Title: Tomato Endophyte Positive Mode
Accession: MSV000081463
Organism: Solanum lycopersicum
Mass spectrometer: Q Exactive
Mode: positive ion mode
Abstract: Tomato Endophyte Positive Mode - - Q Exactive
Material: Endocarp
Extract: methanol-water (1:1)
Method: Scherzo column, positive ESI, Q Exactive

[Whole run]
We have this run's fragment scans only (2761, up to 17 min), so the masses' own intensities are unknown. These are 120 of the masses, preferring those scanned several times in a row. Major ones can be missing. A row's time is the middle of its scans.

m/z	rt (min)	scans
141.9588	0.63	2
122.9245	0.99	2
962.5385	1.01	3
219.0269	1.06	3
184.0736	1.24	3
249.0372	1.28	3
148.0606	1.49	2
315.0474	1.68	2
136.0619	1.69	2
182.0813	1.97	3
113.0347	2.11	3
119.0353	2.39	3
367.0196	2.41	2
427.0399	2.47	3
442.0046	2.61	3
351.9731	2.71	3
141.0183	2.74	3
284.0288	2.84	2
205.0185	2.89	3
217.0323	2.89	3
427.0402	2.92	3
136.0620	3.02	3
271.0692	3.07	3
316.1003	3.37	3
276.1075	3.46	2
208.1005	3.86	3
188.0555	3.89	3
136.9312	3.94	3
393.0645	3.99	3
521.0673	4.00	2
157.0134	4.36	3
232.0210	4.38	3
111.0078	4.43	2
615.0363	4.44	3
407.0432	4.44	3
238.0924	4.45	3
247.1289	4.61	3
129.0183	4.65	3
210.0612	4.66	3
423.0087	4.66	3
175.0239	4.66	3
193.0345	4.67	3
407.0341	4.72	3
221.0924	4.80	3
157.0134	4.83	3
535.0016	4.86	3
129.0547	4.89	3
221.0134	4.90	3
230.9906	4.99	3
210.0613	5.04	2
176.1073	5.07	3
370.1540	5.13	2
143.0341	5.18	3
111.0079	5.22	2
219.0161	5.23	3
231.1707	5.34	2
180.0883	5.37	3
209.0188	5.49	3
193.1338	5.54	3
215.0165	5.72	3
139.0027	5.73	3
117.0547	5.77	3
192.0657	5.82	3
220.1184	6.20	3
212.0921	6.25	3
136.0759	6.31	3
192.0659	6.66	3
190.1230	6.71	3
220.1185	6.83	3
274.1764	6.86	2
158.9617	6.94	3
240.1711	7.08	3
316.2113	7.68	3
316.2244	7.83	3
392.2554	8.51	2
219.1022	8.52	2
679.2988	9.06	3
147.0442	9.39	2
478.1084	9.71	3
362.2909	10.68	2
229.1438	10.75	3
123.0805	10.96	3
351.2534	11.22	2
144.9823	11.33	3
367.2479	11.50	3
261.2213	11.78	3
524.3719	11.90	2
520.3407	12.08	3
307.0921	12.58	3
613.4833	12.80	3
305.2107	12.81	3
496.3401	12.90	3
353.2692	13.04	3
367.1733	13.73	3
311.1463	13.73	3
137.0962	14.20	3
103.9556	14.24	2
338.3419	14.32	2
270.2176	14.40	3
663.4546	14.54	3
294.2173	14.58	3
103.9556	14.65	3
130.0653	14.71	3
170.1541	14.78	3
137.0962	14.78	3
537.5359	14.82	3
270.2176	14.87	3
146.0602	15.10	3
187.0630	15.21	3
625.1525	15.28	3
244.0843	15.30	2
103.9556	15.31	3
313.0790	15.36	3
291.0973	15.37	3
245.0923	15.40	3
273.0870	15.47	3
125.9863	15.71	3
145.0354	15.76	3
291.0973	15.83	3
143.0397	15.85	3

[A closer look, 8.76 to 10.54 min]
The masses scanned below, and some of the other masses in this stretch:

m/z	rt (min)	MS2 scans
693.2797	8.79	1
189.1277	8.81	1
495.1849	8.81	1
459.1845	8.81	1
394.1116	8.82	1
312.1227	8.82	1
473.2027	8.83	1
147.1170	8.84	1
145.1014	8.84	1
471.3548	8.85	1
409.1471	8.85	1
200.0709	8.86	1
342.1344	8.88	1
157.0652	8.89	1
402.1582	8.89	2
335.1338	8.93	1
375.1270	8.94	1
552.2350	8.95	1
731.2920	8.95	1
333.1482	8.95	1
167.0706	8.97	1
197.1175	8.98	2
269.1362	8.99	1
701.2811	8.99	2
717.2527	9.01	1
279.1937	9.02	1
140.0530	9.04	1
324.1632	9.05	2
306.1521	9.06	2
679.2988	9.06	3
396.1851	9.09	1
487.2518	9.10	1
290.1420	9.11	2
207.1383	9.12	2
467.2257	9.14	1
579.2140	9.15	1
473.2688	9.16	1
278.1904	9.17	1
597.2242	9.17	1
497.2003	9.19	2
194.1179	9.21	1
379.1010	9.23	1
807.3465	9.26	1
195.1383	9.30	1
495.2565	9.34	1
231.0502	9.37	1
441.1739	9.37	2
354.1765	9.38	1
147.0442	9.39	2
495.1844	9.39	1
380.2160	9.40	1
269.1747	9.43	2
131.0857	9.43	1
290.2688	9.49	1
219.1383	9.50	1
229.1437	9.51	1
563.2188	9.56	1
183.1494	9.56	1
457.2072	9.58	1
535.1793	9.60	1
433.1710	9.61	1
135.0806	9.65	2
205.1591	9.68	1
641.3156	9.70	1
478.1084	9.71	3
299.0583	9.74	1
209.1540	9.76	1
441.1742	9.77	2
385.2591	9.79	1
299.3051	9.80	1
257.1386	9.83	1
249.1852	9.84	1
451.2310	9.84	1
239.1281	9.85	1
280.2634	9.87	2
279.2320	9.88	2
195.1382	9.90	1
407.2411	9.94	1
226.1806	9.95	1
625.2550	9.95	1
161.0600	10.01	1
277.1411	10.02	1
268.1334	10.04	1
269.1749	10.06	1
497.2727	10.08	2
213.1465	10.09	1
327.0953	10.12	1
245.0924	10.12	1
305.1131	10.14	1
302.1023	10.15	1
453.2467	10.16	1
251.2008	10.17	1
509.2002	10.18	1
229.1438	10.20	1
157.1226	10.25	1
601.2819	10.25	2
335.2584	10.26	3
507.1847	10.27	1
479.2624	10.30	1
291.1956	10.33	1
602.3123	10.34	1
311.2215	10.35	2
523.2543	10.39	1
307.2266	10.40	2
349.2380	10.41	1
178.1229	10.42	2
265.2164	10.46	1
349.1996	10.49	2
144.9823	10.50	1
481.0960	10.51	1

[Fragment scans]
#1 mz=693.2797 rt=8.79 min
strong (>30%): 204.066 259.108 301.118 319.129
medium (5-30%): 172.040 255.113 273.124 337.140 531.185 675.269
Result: Ion C35H41N4O11+, likely [M+H]+ of C35H40N4O11; structure open.
Assigned peaks: 675.269 C35H39N4O10+ (loss of H2O); 337.140 C16H21N2O6+; 319.129 C16H19N2O5+; 301.118 C16H17N2O4+; 273.124 C15H17N2O3+; 259.108 C14H15N2O3+; 255.113 C15H15N2O2+; 204.066 C11H10NO3+; 172.040 C10H6NO2+

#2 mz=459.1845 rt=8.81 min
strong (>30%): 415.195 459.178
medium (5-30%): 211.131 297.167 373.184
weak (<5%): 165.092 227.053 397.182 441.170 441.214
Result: Losses from the precursor: CO2 to 415.195, C3H2O3 to 373.184. Tentative formulas, best first: C19H32NaO11+, score 0.47.

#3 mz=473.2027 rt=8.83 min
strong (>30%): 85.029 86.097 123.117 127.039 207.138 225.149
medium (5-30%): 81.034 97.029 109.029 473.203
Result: By mass alone: 127.039 C6H7O3+, 123.117 C9H15+, 109.029 C6H5O2+, 97.029 C5H5O2+, 86.097 C5H12N+, 85.029 C4H5O2+, 81.034 C5H5O+. Tentative formulas, best first: C23H29N4O7+, score 0.08.

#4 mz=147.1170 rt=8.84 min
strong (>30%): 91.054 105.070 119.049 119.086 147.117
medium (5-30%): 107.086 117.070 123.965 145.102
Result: Ion formula C11H15+; adduct and structure open.
Assigned peaks: 147.117 C11H15+ (precursor); 119.086 C9H11+ (loss of C2H4); 117.070 C9H9+ (loss of C2H6); 107.086 C8H11+ (loss of C3H4); 105.070 C8H9+ (loss of C3H6); 91.054 C7H7+ (loss of C4H8)

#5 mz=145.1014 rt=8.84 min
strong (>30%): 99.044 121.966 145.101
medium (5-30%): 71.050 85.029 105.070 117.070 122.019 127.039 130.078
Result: Best ion formula, uncertain: C11H13+. Some main peaks are unassigned, so the spectrum may be mixed.

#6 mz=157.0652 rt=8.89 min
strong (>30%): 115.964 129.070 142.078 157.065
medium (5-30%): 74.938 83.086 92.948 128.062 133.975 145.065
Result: Ion formula C11H9O+; adduct and structure open.

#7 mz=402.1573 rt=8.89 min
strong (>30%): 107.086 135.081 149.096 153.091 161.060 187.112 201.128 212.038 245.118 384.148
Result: Ion C18H28NO7S+, likely [M+H]+ of C18H27NO7S; structure open.
Assigned peaks: 384.148 C18H26NO6S+ (loss of H2O); 245.118 C15H17O3+; 212.038 C9H10NO3S+; 201.128 C14H17O+; 187.112 C13H15O+; 161.060 C10H9O2+; 153.091 C9H13O2+; 149.096 C10H13O+; 135.081 C9H11O+; 107.086 C8H11+

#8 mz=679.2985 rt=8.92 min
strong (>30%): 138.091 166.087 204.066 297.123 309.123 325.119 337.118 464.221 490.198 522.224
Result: Tentatively Hv-NCC-1, COC(=O)C1C(=O)c2c([nH]c(Cc3[nH]c(C=O)c(C)c3CCO)c2C)C1c1[nH]c(CC2NC(=O)C(C(O)CO)=C2C)c(C)c1CCC(=O)O (C35H42N4O10, [M+H]+). Class: Tetrapyrroles and derivatives.
Assigned peaks: 522.224 C28H32N3O7+; 490.198 C27H28N3O6+; 337.118 C19H17N2O4+; 325.119 C18H17N2O4+; 309.123 C18H17N2O3+; 297.123 C17H17N2O3+; 204.066 C11H10NO3+; 166.087 C9H12NO2+; 138.091 C8H12NO+
Structure candidates for C35H42N4O10 [M+H]+, most likely first: Hv-NCC-1, COC(=O)C1C(=O)c2c([nH]c(Cc3[nH]c(C=O)c(C)c3CCO)c2C)C1c1[nH]c(CC2NC(=O)C(C(O)CO)=C2C)c(C)c1CCC(=O)O: 0.58; other: 0.42

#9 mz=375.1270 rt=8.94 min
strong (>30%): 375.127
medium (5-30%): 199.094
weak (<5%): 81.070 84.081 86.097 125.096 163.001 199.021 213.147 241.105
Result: Losses from the precursor: C6H8O6 to 199.094. By mass alone: 125.096 C8H13O+, 86.097 C5H12N+, 84.081 C5H10N+, 81.070 C6H9+.

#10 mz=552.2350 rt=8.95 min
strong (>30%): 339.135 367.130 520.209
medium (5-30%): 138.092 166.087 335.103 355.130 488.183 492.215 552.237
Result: Ion C29H34N3O8+, likely [M+H]+ of C29H33N3O8; structure open. Class: Tetrapyrroles and derivatives.
Assigned peaks: 552.237 C29H34N3O8+ (precursor); 520.209 C28H30N3O7+ (loss of CH4O); 488.183 C27H26N3O6+; 367.130 C20H19N2O5+; 355.130 C19H19N2O5+; 339.135 C19H19N2O4+; 335.103 C19H15N2O4+; 166.087 C9H12NO2+; 138.092 C8H12NO+

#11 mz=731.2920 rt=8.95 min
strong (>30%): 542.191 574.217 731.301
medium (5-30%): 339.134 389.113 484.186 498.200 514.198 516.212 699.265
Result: Losses from the precursor: CH4O to 699.265.

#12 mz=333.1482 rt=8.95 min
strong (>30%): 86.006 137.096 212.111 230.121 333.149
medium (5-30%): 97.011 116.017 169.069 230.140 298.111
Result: Ion C14H25N2O5S+, likely [M+H]+ of C14H24N2O5S; structure open. Class: Carboxylic acids and derivatives.
Assigned peaks: 333.149 C14H25N2O5S+ (precursor); 298.111 C14H20NO4S+ (loss of H2O + NH3); 230.140 C11H20NO4+; 230.121 C11H20NO2S+; 212.111 C11H18NOS+; 169.069 C9H13OS+; 137.096 C9H13O+; 116.017 C4H6NOS+; 97.011 C5H5S+; 86.006 C3H4NS+
Structure candidates for C14H24N2O5S [M+H]+, most likely first: O=C(O)CCCCCCCC1NC(C(=O)NCC(=O)O)CS1 (in silico): 0.17; other: 0.83

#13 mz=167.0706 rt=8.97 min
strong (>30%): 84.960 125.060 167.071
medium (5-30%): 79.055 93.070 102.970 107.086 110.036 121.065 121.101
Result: Ion C9H11O3+, likely [M+H]+ of C9H10O3; structure open.
Assigned peaks: 167.071 C9H11O3+ (precursor); 125.060 C7H9O2+ (loss of C2H2O); 121.065 C8H9O+ (loss of CH2O2); 110.036 C6H6O2+•; 93.070 C7H9+ (loss of C2H2O3); 79.055 C6H7+ (loss of C3H4O3)
Structure candidates for C9H10O3 [M+H]+, most likely first: 3-phenyllactic acid, O=C(O)C(O)Cc1ccccc1: 0.06; 3-[5-(hydroxymethyl)furan-2-yl]-2-methylprop-2-enal, CC(C=O)=Cc1ccc(CO)o1: 0.04; other: 0.90

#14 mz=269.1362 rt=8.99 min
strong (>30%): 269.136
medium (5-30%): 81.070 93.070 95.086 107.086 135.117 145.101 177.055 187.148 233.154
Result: Best ion formula, uncertain: C12H22NaO5+. This ion alone may not settle the call.
Assigned peaks: 269.136 C12H22NaO5+ (precursor); 145.101 C11H13+; 135.117 C10H15+; 107.086 C8H11+; 95.086 C7H11+; 93.070 C7H9+; 81.070 C6H9+

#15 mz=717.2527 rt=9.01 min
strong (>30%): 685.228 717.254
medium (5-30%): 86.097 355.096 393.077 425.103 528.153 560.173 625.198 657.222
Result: Appears at about the same time as scan 8, and together they fit one molecule, C35H42N4O10, as [M+H]+ there and [M+K]+ here. The ion is then C35H42KN4O10+.
Assigned peaks: 717.254 C35H42KN4O10+ (precursor); 685.228 C34H38KN4O9+ (loss of CH4O); 657.222 C34H38KN2O9+ (loss of CH4N2O); 625.198 C33H34KN2O8+ (loss of C2H8N2O2); 560.173 C32H29KN2O5+•; 528.153 C27H27KN3O6+; 86.097 C5H12N+

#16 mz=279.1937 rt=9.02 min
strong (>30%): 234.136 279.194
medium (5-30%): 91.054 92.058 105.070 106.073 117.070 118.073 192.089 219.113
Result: Ion formula C20H24N+; adduct and structure open. What was isolated is the M+1 isotope of that ion.

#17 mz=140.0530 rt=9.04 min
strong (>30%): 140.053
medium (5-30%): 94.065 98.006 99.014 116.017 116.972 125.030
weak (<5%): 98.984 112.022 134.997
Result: Best ion formula, uncertain: C7H10NS+.

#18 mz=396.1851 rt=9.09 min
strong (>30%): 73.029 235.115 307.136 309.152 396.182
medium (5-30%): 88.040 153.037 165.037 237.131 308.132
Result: [M+H]+ of C20H29NO5S; a weak lead is latrunculin B, CC1=CC(=O)OC2CC(CCC(C)C=CCC1)OC(O)(C1CSC(=O)N1)C2 or something close to it. This scan alone may not settle the call.
Assigned peaks: 396.182 C20H30NO5S+ (precursor); 309.152 C17H25O3S+ (loss of C3H5NO2); 308.132 C16H22NO3S+ (loss of C4H8O2); 307.136 C17H23O3S+ (loss of C3H7NO2); 237.131 C14H21OS+; 235.115 C14H19OS+; 165.037 C9H9OS+; 153.037 C8H9OS+; 88.040 C3H6NO2+; 73.029 C3H5O2+
Structure candidates for C20H29NO5S [M+H]+, most likely first: latrunculin B, CC1=CC(=O)OC2CC(CCC(C)C=CCC1)OC(O)(C1CSC(=O)N1)C2: 0.28; other: 0.72

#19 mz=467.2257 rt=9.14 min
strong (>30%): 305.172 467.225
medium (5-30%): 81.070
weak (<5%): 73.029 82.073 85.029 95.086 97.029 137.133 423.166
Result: Ion C22H36NaO9+, likely [M+Na]+ of C22H36O9; structure open.
Assigned peaks: 467.225 C22H36NaO9+ (precursor); 305.172 C16H26NaO4+; 137.133 C10H17+; 97.029 C5H5O2+; 95.086 C7H11+; 85.029 C4H5O2+; 81.070 C6H9+; 73.029 C3H5O2+

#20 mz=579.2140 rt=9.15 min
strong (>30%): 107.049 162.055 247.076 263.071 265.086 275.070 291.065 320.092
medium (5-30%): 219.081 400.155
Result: By mass alone: 107.049 C7H7O+. Tentative formulas, best first: C34H31N2O7+, score 0.47.

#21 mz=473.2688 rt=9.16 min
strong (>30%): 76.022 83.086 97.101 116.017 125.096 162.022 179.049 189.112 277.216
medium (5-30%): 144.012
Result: Tentative formulas, best first: C23H41N2O6S+, score 0.56. Assuming C23H41N2O6S+: fragment formulas: 277.216 C18H29O2+, 189.112 C9H17O4+, 162.022 C5H8NO3S+, 144.012 C5H6NO2S+, 125.096 C8H13O+, 116.017 C4H6NOS+, 97.101 C7H13+, 83.086 C6H11+, 76.022 C2H6NS+.

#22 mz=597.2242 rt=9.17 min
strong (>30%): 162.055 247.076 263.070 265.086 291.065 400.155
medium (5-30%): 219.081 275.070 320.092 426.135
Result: Tentative formulas, best first: C34H33N2O8+, score 0.21.

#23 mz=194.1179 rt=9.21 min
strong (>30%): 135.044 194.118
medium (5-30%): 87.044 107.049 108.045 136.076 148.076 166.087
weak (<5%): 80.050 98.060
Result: Ion C11H16NO2+, likely [M+H]+ of C11H15NO2; structure open.
Assigned peaks: 194.118 C11H16NO2+ (precursor); 166.087 C9H12NO2+ (loss of C2H4); 148.076 C9H10NO+ (loss of C2H6O); 136.076 C8H10NO+ (loss of C3H6O); 135.044 C8H7O2+ (loss of C3H9N); 108.045 C6H6NO+ (loss of C5H10O); 107.049 C7H7O+ (loss of C4H9NO); 98.060 C5H8NO+ (loss of C6H8O); 87.044 C4H7O2+; 80.050 C5H6N+
Structure candidates, most likely first: isoproterenol, CC(C)NCC(O)c1ccc(O)c(O)c1 as [M+H-H2O]+: 0.05; 2-phenyl-2-(propylamino)acetic acid, CCCNC(C(=O)O)c1ccccc1 as [M+H]+: 0.05; 2-phenyl-2-(propan-2-ylamino)acetic acid, CC(C)NC(C(=O)O)c1ccccc1 as [M+H]+: 0.03; other: 0.87

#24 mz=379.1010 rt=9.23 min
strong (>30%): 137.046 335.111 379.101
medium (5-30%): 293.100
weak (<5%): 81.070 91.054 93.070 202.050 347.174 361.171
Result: Best ion formula, uncertain: C16H20NaO9+. This scan alone may not settle the call.

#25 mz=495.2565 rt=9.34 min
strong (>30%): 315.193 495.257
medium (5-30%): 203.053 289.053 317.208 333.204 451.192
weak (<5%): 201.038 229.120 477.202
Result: Best ion formula, uncertain: C24H40NaO9+.
Assigned peaks: 495.257 C24H40NaO9+ (precursor); 333.204 C18H30NaO4+; 317.208 C18H30NaO3+; 315.193 C18H28NaO3+; 289.053 C9H14NaO9+; 229.120 C13H18NaO2+; 203.053 C6H12NaO6+; 201.038 C6H10NaO6+

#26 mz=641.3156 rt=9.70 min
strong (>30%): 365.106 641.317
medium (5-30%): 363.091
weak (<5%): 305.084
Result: Ion C30H50NaO13+, likely [M+Na]+ of C30H50O13; structure open. This scan alone may not settle the call.
Assigned peaks: 641.317 C30H50NaO13+ (precursor); 365.106 C12H22NaO11+; 363.091 C12H20NaO11+; 305.084 C10H18NaO9+

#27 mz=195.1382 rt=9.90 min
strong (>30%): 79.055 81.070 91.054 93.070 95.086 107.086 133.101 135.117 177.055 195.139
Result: Ion formula C12H19O2+; adduct and structure open.
Assigned peaks: 195.139 C12H19O2+ (precursor); 135.117 C10H15+ (loss of C2H4O2); 133.101 C10H13+ (loss of C2H6O2); 107.086 C8H11+ (loss of C4H8O2); 95.086 C7H11+; 93.070 C7H9+; 91.054 C7H7+; 81.070 C6H9+; 79.055 C6H7+

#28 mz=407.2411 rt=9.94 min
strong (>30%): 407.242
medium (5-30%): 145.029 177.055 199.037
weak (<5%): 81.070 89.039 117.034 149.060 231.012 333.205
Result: Best ion formula, uncertain: C21H36NaO6+. This ion alone may not settle the call.
Assigned peaks: 407.242 C21H36NaO6+ (precursor); 177.055 C10H9O3+; 149.060 C9H9O2+; 145.029 C9H5O2+; 117.034 C8H5O+; 89.039 C7H5+; 81.070 C6H9+

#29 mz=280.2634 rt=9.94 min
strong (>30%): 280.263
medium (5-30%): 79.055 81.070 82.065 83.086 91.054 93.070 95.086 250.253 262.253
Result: Ion formula C18H34NO+; adduct and structure open.
Assigned peaks: 280.263 C18H34NO+ (precursor); 262.253 C18H32N+ (loss of H2O); 250.253 C17H32N+ (loss of CH2O); 95.086 C7H11+; 93.070 C7H9+; 91.054 C7H7+; 83.086 C6H11+; 82.065 C5H8N+; 81.070 C6H9+; 79.055 C6H7+

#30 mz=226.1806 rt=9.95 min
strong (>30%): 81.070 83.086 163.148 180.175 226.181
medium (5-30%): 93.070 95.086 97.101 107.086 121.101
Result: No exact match. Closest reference: Brassylic acid, O=C(O)CCCCCCCCCCCC(=O)O ([M+H-H2O]+ 227.1642), shifted by -0.9840 (+HN -O). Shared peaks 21, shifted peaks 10. That gives C13H24NO2+. Most simply O replaced by NH (such as acid to amide), position undetermined. The scaffold is a hypothesis.
Assigned peaks: 226.181 C13H24NO2+ (precursor); 180.175 C12H22N+ (loss of CH2O2); 163.148 C12H19+ (loss of CH5NO2); 121.101 C9H13+; 107.086 C8H11+; 97.101 C7H13+; 95.086 C7H11+; 93.070 C7H9+; 83.086 C6H11+; 81.070 C6H9+

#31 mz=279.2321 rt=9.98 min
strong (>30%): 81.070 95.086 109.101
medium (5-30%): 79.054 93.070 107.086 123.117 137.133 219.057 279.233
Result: Lipid FA 18:3 (C18H30O2, [M+H]+), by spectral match. (fatty acid).
Assigned peaks: 279.233 C18H31O2+ (precursor); 137.133 C10H17+; 123.117 C9H15+; 109.101 C8H13+; 107.086 C8H11+; 95.086 C7H11+; 93.070 C7H9+; 81.070 C6H9+; 79.054 C6H7+

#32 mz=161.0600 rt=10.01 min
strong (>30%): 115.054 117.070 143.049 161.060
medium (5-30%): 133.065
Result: Ion C10H9O2+, likely [M+H]+ of C10H8O2; structure open.
Assigned peaks: 161.060 C10H9O2+ (precursor); 143.049 C10H7O+ (loss of H2O); 133.065 C9H9O+ (loss of CO); 117.070 C9H9+ (loss of CO2); 115.054 C9H7+ (loss of CH2O2)

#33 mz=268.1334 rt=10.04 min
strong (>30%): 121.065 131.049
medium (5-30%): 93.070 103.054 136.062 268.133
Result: Ion formula C17H18NO2+; adduct and structure open. Class: Cinnamic acids and derivatives.
Assigned peaks: 268.133 C17H18NO2+ (precursor); 131.049 C9H7O+; 121.065 C8H9O+; 103.054 C8H7+; 93.070 C7H9+

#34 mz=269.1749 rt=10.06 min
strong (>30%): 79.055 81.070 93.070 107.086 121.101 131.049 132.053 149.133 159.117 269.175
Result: Ion formula C15H25O4+; adduct and structure open. This ion alone may not settle the call.
Assigned peaks: 269.175 C15H25O4+ (precursor); 159.117 C12H15+; 149.133 C11H17+; 131.049 C9H7O+; 121.101 C9H13+; 107.086 C8H11+; 93.070 C7H9+; 81.070 C6H9+; 79.055 C6H7+

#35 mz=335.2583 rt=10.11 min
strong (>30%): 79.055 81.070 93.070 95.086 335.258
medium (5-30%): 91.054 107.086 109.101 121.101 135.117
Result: Ion formula C21H35O3+; adduct and structure open.
Assigned peaks: 335.258 C21H35O3+ (precursor); 135.117 C10H15+; 121.101 C9H13+; 109.101 C8H13+; 107.086 C8H11+; 95.086 C7H11+; 93.070 C7H9+; 91.054 C7H7+; 81.070 C6H9+; 79.055 C6H7+

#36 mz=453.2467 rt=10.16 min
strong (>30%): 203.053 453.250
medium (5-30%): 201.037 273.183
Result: Ion C22H38NaO8+, likely [M+Na]+ of C22H38O8; structure open.
Assigned peaks: 453.250 C22H38NaO8+ (precursor); 273.183 C16H26NaO2+; 203.053 C6H12NaO6+; 201.037 C6H10NaO6+

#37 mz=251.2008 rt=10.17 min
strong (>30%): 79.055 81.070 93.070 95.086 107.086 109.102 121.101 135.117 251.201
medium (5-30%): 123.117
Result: Ion formula C16H27O2+; adduct and structure open.
Assigned peaks: 251.201 C16H27O2+ (precursor); 135.117 C10H15+; 123.117 C9H15+; 121.101 C9H13+; 109.102 C8H13+; 107.086 C8H11+; 95.086 C7H11+; 93.070 C7H9+; 81.070 C6H9+; 79.055 C6H7+

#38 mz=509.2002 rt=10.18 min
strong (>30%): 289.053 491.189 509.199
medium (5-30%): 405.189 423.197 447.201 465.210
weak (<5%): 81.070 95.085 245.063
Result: Ion C23H34NaO11+, likely [M+Na]+ of C23H34O11; structure open.
Assigned peaks: 509.199 C23H34NaO11+ (precursor); 491.189 C23H32NaO10+ (loss of H2O); 465.210 C22H34NaO9+ (loss of CO2); 447.201 C22H32NaO8+ (loss of CH2O3); 405.189 C20H30NaO7+; 289.053 C9H14NaO9+; 245.063 C8H14NaO7+; 95.085 C7H11+; 81.070 C6H9+

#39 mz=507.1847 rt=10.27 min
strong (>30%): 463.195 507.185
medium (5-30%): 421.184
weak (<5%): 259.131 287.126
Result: Ion C23H32NaO11+, likely [M+Na]+ of C23H32O11; structure open.
Assigned peaks: 507.185 C23H32NaO11+ (precursor); 463.195 C22H32NaO9+ (loss of CO2); 421.184 C20H30NaO8+ (loss of C3H2O3); 287.126 C15H20NaO4+; 259.131 C14H20NaO3+

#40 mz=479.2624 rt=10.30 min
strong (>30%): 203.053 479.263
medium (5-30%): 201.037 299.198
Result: Ion C24H40NaO8+, likely [M+Na]+ of C24H40O8; structure open.
Assigned peaks: 479.263 C24H40NaO8+ (precursor); 299.198 C18H28NaO2+; 203.053 C6H12NaO6+; 201.037 C6H10NaO6+

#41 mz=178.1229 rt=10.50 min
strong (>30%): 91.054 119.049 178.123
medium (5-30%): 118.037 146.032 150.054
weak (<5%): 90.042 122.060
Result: Ion formula C11H16NO+; adduct and structure open. This scan alone may not settle the call.
Assigned peaks: 178.123 C11H16NO+ (precursor); 122.060 C7H8NO+ (loss of C4H8); 119.049 C8H7O+ (loss of C3H9N); 91.054 C7H7+ (loss of C4H9NO)
Structure candidates for C11H16NO [M]+, most likely first: [(E)-2-(4-hydroxyphenyl)ethenyl]-trimethylazanium, C[N+](C)(C)C=Cc1ccc(O)cc1: 0.11; trimethyl(phenacyl)azanium, C[N+](C)(C)CC(=O)c1ccccc1: 0.09; trimethyl-(4-methylbenzoyl)azanium, Cc1ccc(C(=O)[N+](C)(C)C)cc1: 0.05; (2-formylphenyl)methyl-trimethylazanium, C[N+](C)(C)Cc1ccccc1C=O: 0.05; other: 0.70

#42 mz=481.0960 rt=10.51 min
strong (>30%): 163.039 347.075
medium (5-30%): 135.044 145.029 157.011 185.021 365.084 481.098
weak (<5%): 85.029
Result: Tentative formulas, best first: C19H22NaO13+, score 0.81. If right, neutral C19H22O13, [M+Na]+. Assuming C19H22NaO13+: fragment formulas: 365.084 C15H18NaO9+, 347.075 C15H16NaO8+, 185.021 C9H6NaO3+, 163.039 C9H7O3+, 157.011 C4H6NaO5+, 145.029 C9H5O2+, 135.044 C8H7O2+, 85.029 C4H5O2+.

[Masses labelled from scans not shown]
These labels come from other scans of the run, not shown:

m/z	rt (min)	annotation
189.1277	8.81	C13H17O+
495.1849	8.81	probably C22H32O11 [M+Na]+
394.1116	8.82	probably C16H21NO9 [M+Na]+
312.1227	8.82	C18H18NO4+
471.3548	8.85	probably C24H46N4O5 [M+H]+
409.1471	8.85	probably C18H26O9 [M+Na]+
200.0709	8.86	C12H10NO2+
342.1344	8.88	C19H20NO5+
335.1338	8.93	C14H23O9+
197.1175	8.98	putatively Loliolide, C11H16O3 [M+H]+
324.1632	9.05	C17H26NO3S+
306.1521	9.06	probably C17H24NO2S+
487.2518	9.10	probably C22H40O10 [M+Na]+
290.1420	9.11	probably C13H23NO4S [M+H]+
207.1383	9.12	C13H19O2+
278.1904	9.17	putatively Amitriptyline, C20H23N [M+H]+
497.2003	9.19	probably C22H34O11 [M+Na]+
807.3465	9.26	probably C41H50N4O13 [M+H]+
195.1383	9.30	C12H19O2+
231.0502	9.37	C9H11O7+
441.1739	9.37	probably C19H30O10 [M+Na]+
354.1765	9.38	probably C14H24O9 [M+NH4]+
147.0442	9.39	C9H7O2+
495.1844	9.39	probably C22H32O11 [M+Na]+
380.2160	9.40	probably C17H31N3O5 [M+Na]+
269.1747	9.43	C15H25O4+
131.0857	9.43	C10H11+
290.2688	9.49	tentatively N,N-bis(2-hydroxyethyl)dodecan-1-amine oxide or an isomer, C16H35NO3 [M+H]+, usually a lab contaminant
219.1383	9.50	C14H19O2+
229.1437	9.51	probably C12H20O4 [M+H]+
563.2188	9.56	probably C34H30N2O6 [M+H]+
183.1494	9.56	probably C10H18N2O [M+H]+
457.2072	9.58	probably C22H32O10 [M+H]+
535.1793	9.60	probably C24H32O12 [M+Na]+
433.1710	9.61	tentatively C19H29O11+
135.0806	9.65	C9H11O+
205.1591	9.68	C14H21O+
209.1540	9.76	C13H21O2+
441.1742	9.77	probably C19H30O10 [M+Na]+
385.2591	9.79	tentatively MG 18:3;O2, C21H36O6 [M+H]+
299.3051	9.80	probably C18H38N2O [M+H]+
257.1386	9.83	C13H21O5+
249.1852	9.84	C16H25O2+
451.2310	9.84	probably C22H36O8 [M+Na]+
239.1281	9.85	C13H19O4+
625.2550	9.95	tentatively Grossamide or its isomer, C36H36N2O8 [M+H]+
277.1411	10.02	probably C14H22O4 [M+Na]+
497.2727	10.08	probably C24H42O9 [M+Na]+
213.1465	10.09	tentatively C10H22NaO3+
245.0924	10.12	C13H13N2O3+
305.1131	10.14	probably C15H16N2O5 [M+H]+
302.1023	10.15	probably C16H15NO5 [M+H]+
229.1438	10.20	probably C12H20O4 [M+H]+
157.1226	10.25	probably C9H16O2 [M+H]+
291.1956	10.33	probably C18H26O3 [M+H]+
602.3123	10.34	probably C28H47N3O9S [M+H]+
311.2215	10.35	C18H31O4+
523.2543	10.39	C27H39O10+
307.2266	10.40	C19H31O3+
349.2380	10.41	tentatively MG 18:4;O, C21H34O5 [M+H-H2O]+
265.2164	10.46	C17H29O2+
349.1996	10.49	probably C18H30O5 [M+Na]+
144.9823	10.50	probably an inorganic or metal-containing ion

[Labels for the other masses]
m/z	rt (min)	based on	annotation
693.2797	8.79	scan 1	probably C35H40N4O11 [M+H]+
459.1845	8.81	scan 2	unknown
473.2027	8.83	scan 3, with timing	probably [M+H]+ of the molecule that gives 495.1849 (C22H32O11)
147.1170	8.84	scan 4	C11H15+
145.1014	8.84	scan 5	tentatively C11H13+ (the spectrum may be mixed)
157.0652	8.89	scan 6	probably C11H9O+
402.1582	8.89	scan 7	probably C18H27NO7S [M+H]+
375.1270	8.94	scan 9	unknown
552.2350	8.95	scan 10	probably C29H33N3O8 [M+H]+
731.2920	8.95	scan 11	unknown
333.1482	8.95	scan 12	probably C14H24N2O5S [M+H]+
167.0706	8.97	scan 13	probably C9H10O3 [M+H]+
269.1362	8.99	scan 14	tentatively C12H22NaO5+
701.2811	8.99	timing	probably [M+Na]+ of the molecule that gives 679.2988 (tentatively Hv-NCC-1)
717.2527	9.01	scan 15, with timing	probably [M+K]+ of the molecule that gives 679.2988 (tentatively Hv-NCC-1)
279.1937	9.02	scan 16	perhaps an isotope peak of C20H24N+
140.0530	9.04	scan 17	tentatively C7H10NS+
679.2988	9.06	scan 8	tentatively Hv-NCC-1, C35H42N4O10 [M+H]+
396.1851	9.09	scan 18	tentatively latrunculin B or an isomer, C20H29NO5S [M+H]+
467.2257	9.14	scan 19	probably C22H36O9 [M+Na]+
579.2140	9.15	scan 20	unknown
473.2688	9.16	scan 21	unknown
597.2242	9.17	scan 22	unknown
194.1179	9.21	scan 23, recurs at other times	probably C11H15NO2 [M+H]+ (perhaps background, or a peak's tail)
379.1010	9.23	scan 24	tentatively C16H20NaO9+
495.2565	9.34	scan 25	tentatively C24H40NaO9+
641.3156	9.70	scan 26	probably C30H50O13 [M+Na]+
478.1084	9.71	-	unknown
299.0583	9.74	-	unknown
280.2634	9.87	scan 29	C18H34NO+
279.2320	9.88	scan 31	putatively FA 18:3, C18H30O2 [M+H]+
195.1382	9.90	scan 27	C12H19O2+
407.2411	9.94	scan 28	tentatively C21H36NaO6+
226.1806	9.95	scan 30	C13H24NO2+
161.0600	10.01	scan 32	probably C10H8O2 [M+H]+
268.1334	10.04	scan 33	C17H18NO2+
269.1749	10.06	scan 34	probably C15H25O4+
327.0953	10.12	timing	probably [M+Na]+ of the molecule that gives 305.1131 (C15H16N2O5)
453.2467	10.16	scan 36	probably C22H38O8 [M+Na]+
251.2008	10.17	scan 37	C16H27O2+
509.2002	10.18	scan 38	probably C23H34O11 [M+Na]+
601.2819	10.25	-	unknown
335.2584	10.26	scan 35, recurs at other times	C21H35O3+ (perhaps background, or a peak's tail)
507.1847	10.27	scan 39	probably C23H32O11 [M+Na]+
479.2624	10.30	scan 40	probably C24H40O8 [M+Na]+
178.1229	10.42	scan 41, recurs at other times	probably C11H16NO+ (perhaps background, or a peak's tail)
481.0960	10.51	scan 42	unknown

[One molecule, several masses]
- At 8.81 min, 2 masses probably come from one molecule, C22H32O11: 495.1849 [M+Na]+ and 473.2027 [M+H]+.
- At 9.06 min, 3 masses probably come from one molecule, tentatively Hv-NCC-1 (C35H42N4O10): 679.2988 [M+H]+, 701.2811 [M+Na]+ and 717.2527 [M+K]+.
- At 10.14 min, 2 masses probably come from one molecule, C15H16N2O5: 305.1131 [M+H]+ and 327.0953 [M+Na]+.